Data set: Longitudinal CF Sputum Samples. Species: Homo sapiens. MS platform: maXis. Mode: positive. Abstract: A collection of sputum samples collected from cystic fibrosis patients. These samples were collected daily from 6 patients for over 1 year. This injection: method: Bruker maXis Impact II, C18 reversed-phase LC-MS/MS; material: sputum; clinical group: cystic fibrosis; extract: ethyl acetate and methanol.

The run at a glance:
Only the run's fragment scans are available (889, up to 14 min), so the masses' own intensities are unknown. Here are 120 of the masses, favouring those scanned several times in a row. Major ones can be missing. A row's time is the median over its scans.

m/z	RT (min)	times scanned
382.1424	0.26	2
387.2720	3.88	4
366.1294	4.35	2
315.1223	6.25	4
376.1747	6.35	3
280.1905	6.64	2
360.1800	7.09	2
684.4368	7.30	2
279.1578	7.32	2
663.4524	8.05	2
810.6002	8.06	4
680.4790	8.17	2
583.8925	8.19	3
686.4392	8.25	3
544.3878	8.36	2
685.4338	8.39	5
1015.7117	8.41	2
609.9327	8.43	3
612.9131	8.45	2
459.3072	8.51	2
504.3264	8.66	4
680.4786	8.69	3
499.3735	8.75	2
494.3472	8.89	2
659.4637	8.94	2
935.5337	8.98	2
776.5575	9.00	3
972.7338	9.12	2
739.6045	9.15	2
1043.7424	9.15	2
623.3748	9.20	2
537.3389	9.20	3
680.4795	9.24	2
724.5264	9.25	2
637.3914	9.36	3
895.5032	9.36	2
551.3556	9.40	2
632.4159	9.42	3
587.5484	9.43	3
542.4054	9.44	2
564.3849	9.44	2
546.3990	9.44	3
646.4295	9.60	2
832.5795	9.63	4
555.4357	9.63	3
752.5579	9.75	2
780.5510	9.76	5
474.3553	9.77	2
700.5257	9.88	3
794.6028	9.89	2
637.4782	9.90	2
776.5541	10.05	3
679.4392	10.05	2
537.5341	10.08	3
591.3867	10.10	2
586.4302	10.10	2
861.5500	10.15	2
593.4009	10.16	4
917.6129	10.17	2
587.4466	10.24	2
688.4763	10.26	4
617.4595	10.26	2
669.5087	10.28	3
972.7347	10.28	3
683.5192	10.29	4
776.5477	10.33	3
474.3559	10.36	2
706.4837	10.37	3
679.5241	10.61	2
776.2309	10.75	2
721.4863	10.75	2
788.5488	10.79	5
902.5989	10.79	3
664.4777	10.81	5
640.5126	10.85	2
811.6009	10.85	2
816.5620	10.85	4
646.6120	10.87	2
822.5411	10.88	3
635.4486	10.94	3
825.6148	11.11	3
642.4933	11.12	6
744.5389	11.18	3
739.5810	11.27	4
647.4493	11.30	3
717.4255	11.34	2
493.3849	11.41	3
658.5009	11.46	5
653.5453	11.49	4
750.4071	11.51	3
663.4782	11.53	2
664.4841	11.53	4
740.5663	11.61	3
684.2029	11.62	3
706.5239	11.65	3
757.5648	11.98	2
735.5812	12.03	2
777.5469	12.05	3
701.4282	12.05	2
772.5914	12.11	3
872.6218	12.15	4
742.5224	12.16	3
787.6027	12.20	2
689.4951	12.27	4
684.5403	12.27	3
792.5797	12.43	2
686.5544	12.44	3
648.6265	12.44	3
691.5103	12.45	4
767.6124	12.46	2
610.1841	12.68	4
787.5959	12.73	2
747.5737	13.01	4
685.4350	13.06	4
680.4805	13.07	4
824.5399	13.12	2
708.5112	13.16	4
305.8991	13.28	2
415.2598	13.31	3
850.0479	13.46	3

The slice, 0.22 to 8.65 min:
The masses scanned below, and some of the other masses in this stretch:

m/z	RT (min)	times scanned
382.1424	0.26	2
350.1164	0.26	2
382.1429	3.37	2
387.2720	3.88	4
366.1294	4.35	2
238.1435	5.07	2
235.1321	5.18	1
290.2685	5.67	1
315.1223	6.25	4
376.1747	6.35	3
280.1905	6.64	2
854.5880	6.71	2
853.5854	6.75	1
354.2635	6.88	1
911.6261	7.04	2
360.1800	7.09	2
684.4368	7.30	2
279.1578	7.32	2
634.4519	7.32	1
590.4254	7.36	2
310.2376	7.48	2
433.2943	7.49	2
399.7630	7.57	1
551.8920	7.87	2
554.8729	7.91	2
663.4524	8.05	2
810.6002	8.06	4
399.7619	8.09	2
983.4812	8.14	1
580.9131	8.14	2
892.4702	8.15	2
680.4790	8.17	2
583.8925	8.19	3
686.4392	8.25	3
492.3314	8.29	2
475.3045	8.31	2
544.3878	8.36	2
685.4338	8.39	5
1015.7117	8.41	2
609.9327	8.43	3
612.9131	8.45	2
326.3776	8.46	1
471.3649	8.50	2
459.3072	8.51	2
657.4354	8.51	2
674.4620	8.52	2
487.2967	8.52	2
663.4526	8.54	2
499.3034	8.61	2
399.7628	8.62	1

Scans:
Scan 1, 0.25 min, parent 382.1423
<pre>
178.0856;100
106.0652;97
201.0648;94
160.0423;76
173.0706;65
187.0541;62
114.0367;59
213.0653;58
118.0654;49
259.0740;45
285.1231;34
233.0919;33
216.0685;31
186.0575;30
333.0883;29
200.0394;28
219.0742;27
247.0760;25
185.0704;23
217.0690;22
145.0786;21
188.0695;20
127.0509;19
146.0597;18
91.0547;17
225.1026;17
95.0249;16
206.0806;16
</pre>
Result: Low-mass fragments fit 118.0654 C8H8N+, 106.0652 C7H8N+, 91.0547 C7H7+. Ranked ion formulas (unconfirmed): C17H24N3O5S+, score 0.22. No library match.

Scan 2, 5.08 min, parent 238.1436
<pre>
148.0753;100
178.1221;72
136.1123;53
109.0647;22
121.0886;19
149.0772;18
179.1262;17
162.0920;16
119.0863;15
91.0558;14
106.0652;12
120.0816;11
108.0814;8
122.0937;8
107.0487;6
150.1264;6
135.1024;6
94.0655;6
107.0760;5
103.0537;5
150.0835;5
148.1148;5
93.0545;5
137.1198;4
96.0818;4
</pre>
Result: C13H20NO3+; most likely C13H19NO3 as [M+H]+. No structure assigned.
Peaks:
178.1221 = C11H16NO+ (C2H4O2 lost)
162.0920 = C10H12NO+ (C3H8O2 lost)
150.1264 = C10H16N+ (C3H4O3 lost)
148.0753 = C9H10NO+ (C4H10O2 lost)
136.1123 = C9H14N+ (C4H6O3 lost)
135.1024 = C6H15O3+ (C7H5N lost)
120.0816 = C8H10N+ (C5H10O3 lost)
119.0863 = C9H11+ (C4H9NO3 lost)
109.0647 = C7H9O+ (C6H11NO2 lost)
108.0814 = C7H10N+ (C6H10O3 lost)
107.0487 = C7H7O+ (C6H13NO2 lost)
106.0652 = C7H8N+ (C6H12O3 lost)
103.0537 = C8H7+ (C5H13NO3 lost)
96.0818 = C6H10N+ (C7H10O3 lost)
94.0655 = C6H8N+ (C7H12O3 lost)
93.0545 = C3H9O3+ (C10H11N lost)

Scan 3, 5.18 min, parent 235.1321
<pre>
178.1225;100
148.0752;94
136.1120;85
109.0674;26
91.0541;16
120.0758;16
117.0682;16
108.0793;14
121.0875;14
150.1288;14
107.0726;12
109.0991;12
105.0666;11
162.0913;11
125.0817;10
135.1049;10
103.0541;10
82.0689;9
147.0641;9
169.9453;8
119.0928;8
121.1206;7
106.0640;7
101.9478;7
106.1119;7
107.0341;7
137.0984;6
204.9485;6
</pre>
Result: Low-mass fragments fit 103.0541 C8H7+, 91.0541 C7H7+. Formula: undetermined. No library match.

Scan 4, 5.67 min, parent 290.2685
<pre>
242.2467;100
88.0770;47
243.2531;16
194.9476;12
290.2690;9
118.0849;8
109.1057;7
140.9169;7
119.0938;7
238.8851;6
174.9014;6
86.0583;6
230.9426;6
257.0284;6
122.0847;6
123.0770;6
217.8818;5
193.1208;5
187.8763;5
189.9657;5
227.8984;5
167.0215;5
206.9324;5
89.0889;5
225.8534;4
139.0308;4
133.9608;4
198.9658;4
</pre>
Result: Best ion formula, uncertain: C16H36NO3+. The call may need more than this one scan.
Peaks:
290.2690 = C16H36NO3+ precursor
242.2467 = C15H32NO+ (CH4O2 lost)
118.0849 = C5H12NO2+ (C11H24O lost)
86.0583 = C4H8NO+
Structure candidates for C16H35NO3 [M+H]+, most likely first:
2-[decyl-[2-(2-hydroxyethoxy)ethyl]amino]ethanol, CCCCCCCCCCN(CCO)CCOCCO 0.33
not listed 0.67

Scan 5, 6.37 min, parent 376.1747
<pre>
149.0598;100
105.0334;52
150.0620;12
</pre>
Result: [M+NH4]+ of C20H22O6: Triethylene glycol dibenzoate, O=C(OCCOCCOCCOC(=O)c1ccccc1)c1ccccc1. Class: Benzene and substituted derivatives.
Peaks:
149.0598 = C9H9O2+
105.0334 = C7H5O+ benzoyl
Structure candidates for C20H22O6 [M+NH4]+, most likely first:
Triethylene glycol dibenzoate, O=C(OCCOCCOCCOC(=O)c1ccccc1)c1ccccc1 0.97
not listed 0.03

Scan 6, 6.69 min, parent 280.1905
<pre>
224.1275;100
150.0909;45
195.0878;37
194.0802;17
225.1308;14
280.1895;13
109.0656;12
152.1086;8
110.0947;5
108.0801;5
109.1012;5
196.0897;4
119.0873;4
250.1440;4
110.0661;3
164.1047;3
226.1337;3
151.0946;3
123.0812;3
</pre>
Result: C16H26NO3+; most likely C16H25NO3 as [M+H]+. No structure assigned.
Peaks:
280.1895 = C16H26NO3+ precursor
224.1275 = C12H18NO3+ (C4H8 lost)
194.0802 = C10H12NO3+ (C6H14 lost)
150.0909 = C9H12NO+ (C7H14O2 lost)
110.0947 = C7H12N+ (C9H14O3 lost)
109.1012 = C8H13+ (C8H13NO3 lost)
109.0656 = C7H9O+ (C9H17NO2 lost)
108.0801 = C7H10N+ (C9H16O3 lost)

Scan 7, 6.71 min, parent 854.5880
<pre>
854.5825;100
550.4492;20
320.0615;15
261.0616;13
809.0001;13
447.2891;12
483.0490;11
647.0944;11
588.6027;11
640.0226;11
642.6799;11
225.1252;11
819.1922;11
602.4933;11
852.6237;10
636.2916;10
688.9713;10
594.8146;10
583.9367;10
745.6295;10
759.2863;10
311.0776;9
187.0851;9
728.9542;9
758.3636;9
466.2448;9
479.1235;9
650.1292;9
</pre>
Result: Best ion formula, uncertain: C45H86NNaO10P+. This ion alone may not settle the call.

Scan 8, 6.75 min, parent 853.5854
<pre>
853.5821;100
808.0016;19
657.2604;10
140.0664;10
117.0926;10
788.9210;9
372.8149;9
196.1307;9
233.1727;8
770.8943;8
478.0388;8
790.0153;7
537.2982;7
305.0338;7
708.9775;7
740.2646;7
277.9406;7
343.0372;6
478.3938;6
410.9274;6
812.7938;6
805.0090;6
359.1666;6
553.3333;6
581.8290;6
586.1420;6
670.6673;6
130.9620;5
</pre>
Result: Composition C42H86NaO15+; not identified further. This ion alone may not settle the call.

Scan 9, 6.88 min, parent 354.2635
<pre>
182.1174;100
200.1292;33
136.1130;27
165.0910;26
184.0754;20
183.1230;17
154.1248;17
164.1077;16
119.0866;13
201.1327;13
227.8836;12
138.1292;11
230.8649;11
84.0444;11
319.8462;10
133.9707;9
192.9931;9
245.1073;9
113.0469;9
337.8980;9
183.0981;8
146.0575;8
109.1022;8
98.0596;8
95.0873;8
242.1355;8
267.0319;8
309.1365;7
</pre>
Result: Composition C20H36NO4+; not identified further.
Peaks:
200.1292 = C10H18NO3+ (C10H18O lost)
182.1174 = C10H16NO2+ (C10H20O2 lost)
165.0910 = C10H13O2+ (C10H23NO2 lost)
164.1077 = C10H14NO+ (C10H22O3 lost)
136.1130 = C9H14N+
119.0866 = C9H11+
109.1022 = C8H13+
98.0596 = C5H8NO+
84.0444 = C4H6NO+

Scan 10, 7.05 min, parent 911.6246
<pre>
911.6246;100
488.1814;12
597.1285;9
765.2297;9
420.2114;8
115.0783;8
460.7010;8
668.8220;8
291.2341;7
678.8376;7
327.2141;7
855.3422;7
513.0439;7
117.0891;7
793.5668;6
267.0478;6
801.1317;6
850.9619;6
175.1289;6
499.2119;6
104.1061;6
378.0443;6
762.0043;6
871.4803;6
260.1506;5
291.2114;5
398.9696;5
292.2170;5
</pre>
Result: Best ion formula, uncertain: C45H92NaO16+. This ion alone may not settle the call.

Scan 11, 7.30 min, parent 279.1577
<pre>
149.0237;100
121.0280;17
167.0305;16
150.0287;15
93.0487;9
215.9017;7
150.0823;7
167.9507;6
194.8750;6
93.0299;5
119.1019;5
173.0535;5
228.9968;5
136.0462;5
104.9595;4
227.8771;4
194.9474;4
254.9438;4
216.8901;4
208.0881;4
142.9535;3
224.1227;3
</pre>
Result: C16H23O4+; most likely C16H22O4 as [M+H]+. No structure assigned. Class: Benzene and substituted derivatives.
Peaks:
149.0237 = C8H5O3+ (C8H18O lost)
121.0280 = C7H5O2+ (C9H18O2 lost)
Structure candidates for C16H22O4 [M+H]+, most likely first:
Diisobutyl phthalate, CC(C)COC(=O)c1ccccc1C(=O)OCC(C)C 0.16
Dibutyl phthalate, CCCCOC(=O)c1ccccc1C(=O)OCCCC 0.05
Octyl hydrogen phthalate, CCCCCCCCOC(=O)c1ccccc1C(=O)O 0.03
not listed 0.76

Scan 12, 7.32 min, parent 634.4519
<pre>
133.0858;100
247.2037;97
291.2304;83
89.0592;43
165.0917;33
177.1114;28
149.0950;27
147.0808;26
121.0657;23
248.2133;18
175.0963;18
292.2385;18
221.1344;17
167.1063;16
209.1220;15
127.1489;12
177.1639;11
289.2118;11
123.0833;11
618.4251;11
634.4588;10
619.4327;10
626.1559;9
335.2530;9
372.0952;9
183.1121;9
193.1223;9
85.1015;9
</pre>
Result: Tentatively Nonoxynol-9, CCCCCCCCCc1ccc(OCCOCCOCCOCCOCCOCCOCCOCCOCCO)cc1 (C33H60O10, [M+NH4]+). Class: Phenol ethers.
Peaks:
618.4251 = C32H60NO10+ (CH4 lost)
291.2304 = C19H31O2+
247.2037 = C17H27O+
193.1223 = C12H17O2+
177.1639 = C13H21+
177.1114 = C8H17O4+
175.0963 = C8H15O4+
167.1063 = C10H15O2+
165.0917 = C10H13O2+
149.0950 = C10H13O+
147.0808 = C10H11O+
133.0858 = C6H13O3+
127.1489 = C9H19+
121.0657 = C8H9O+
89.0592 = C4H9O2+
85.1015 = C6H13+
Structure candidates for C33H60O10 [M+NH4]+, most likely first:
Nonoxynol-9, CCCCCCCCCc1ccc(OCCOCCOCCOCCOCCOCCOCCOCCOCCO)cc1 0.51
CCC(C)CCC(CC)c1ccc(OCCOCCOCCOCCOCCOCCOCCOCCOCCO)cc1 0.07
CCC(C)CC(C)(CC)c1ccc(OCCOCCOCCOCCOCCOCCOCCOCCOCCO)cc1 0.06
CCCCCCC(C)(C)c1ccc(OCCOCCOCCOCCOCCOCCOCCOCCOCCO)cc1 0.05
not listed 0.31

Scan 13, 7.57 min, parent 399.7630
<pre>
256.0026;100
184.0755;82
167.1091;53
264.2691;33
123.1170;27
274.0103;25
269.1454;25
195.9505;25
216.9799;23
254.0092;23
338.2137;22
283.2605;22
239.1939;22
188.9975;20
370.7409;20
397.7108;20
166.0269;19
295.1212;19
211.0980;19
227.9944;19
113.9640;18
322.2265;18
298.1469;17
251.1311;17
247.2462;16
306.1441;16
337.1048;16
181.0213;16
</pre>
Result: Low-mass fragments fit 123.1170 C9H15+. Formula: undetermined. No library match.

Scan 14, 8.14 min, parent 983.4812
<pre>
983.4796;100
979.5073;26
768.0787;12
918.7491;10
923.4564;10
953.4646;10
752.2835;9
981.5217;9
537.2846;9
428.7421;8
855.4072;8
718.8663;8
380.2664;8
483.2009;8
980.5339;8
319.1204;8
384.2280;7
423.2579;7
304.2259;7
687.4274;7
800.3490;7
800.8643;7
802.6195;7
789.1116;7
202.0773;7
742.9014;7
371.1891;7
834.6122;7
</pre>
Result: Precursor loses CH2O to 953.4646, C2H4O2 to 923.4564. Formula: undetermined. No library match.

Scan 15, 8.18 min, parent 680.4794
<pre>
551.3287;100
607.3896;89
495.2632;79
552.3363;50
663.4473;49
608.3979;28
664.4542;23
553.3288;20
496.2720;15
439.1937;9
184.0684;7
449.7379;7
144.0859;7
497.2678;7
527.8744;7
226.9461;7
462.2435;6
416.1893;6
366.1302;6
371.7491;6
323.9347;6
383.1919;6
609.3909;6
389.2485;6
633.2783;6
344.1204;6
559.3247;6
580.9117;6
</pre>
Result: Best ion formula, uncertain: C42H67NO4P+. Class: Organic phosphoric acids and derivatives.
Peaks:
663.4473 = C42H64O4P+ (NH3 lost)
607.3896 = C38H56O4P+ (C4H11N lost)
551.3287 = C34H48O4P+ (C8H19N lost)
495.2632 = C30H40O4P+ (C12H27N lost)

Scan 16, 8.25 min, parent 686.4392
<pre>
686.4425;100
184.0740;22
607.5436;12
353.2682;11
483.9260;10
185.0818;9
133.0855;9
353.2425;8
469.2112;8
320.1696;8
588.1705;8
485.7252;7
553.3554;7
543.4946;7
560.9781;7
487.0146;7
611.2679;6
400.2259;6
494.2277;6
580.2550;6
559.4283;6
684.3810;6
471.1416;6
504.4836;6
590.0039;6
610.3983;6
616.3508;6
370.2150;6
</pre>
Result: Tentatively the lipid PS 30:2 (C36H66NO10P, [M+H-H2O]+).

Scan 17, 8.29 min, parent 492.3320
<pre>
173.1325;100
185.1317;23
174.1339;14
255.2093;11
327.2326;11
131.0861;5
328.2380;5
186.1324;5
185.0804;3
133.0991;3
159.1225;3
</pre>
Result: C28H46NO6+; most likely C28H42O6 as [M+NH4]+. No structure assigned. Class: Prenol lipids.
Peaks:
327.2326 = C22H31O2+ (C6H15NO4 lost)
255.2093 = C19H27+
185.1317 = C14H17+
173.1325 = C13H17+
131.0861 = C10H11+
Structure candidates for C28H42O6 [M+NH4]+, most likely first:
CC(=O)OCCOCCOCCOC(=O)C1(C)CCCC2(C)c3ccc(C(C)C)cc3CCC12 (in silico) 0.16
COC(=O)CCOCCOCCOC(=O)C1(C)CCCC2(C)c3ccc(C(C)C)cc3CCC12 (in silico) 0.03
not listed 0.81

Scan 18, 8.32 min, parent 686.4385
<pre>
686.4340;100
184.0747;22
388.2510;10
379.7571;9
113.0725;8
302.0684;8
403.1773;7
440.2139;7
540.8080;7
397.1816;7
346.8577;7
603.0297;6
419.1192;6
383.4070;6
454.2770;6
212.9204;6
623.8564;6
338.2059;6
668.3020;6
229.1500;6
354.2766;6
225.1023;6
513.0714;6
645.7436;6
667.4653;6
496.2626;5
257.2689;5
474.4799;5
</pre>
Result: Tentatively the lipid PS 30:2 (C36H66NO10P, [M+H-H2O]+).

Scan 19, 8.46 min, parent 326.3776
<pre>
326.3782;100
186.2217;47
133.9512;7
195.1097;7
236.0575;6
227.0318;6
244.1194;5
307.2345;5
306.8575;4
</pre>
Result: Tentatively Didecyl-dimethylammonium, CCCCCCCCCC[N+](C)(C)CCCCCCCCCC or a related isomer (C22H48N, [M]+). Class: Organonitrogen compounds.
Peaks:
326.3782 = C22H48N+ precursor
186.2217 = C12H28N+ (C10H20 lost)

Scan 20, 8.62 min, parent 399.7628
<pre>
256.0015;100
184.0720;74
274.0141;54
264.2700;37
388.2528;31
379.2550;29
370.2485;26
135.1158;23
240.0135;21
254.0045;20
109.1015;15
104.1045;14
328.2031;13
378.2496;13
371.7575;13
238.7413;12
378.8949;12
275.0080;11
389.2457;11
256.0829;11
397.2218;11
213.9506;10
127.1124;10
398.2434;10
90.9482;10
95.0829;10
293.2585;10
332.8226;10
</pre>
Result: Low-mass fragments fit 127.1124 C8H15O+, 109.1015 C8H13+. Formula: undetermined. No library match.

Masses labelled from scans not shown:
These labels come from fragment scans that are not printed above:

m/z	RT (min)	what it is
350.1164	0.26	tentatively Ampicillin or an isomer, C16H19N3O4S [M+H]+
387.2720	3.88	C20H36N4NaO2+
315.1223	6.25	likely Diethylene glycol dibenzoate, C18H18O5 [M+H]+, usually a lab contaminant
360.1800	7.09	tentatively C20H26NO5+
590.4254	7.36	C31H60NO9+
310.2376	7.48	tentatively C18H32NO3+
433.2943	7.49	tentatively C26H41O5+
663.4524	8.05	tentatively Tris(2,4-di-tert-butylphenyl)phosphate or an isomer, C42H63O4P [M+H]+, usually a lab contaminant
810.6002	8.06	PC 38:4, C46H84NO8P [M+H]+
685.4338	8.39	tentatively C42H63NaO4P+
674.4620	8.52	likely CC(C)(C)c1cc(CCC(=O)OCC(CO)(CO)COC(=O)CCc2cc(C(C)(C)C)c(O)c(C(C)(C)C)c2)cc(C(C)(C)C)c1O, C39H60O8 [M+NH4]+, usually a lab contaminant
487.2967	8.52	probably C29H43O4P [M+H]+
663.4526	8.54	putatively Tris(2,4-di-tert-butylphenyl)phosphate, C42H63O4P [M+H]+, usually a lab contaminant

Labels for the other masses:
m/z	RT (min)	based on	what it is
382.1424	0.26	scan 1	not assigned
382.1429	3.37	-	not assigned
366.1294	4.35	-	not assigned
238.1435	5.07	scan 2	probably C13H19NO3 [M+H]+
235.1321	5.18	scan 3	not assigned
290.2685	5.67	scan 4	tentatively C16H36NO3+
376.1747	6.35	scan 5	Triethylene glycol dibenzoate, C20H22O6 [M+NH4]+, usually a lab contaminant
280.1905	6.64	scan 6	probably C16H25NO3 [M+H]+
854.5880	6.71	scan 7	tentatively C45H86NNaO10P+
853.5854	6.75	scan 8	probably C42H86NaO15+
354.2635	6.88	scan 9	C20H36NO4+
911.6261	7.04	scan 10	tentatively C45H92NaO16+
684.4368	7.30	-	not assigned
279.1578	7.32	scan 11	probably C16H22O4 [M+H]+
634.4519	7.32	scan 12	tentatively Nonoxynol-9, C33H60O10 [M+NH4]+, usually a lab contaminant
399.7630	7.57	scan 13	not assigned
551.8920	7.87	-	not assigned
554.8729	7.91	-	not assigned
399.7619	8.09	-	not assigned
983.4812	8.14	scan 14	not assigned
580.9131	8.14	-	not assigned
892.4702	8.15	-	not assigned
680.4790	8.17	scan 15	tentatively C42H67NO4P+
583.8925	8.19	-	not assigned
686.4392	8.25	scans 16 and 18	tentatively PS 30:2, C36H66NO10P [M+H-H2O]+
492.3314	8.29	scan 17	probably C28H42O6 [M+NH4]+
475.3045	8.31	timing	probably [M+H]+ of the molecule that gives 492.3314 (C28H42O6)
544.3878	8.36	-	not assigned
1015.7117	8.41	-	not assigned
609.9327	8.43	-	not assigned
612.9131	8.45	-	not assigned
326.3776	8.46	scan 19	tentatively Didecyl-dimethylammonium or an isomer, C22H48N [M]+, usually a lab contaminant
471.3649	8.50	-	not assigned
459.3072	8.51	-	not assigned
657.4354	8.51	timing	probably [M+H]+ of the molecule that gives 674.4620 (C39H60O8), usually a lab contaminant
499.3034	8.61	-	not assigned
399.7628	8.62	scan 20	not assigned

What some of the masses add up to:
- At 8.29 min, 2 masses probably come from one molecule, C28H42O6: 492.3314 [M+NH4]+ and 475.3045 [M+H]+.
- At 8.52 min, 2 masses probably come from one molecule, likely CC(C)(C)c1cc(CCC(=O)OCC(CO)(CO)COC(=O)CCc2cc(C(C)(C)C)c(O)c(C(C)(C)C)c2)cc(C(C)(C)C)c1O (C39H60O8), usually a lab contaminant: 674.4620 [M+NH4]+ and 657.4354 [M+H]+.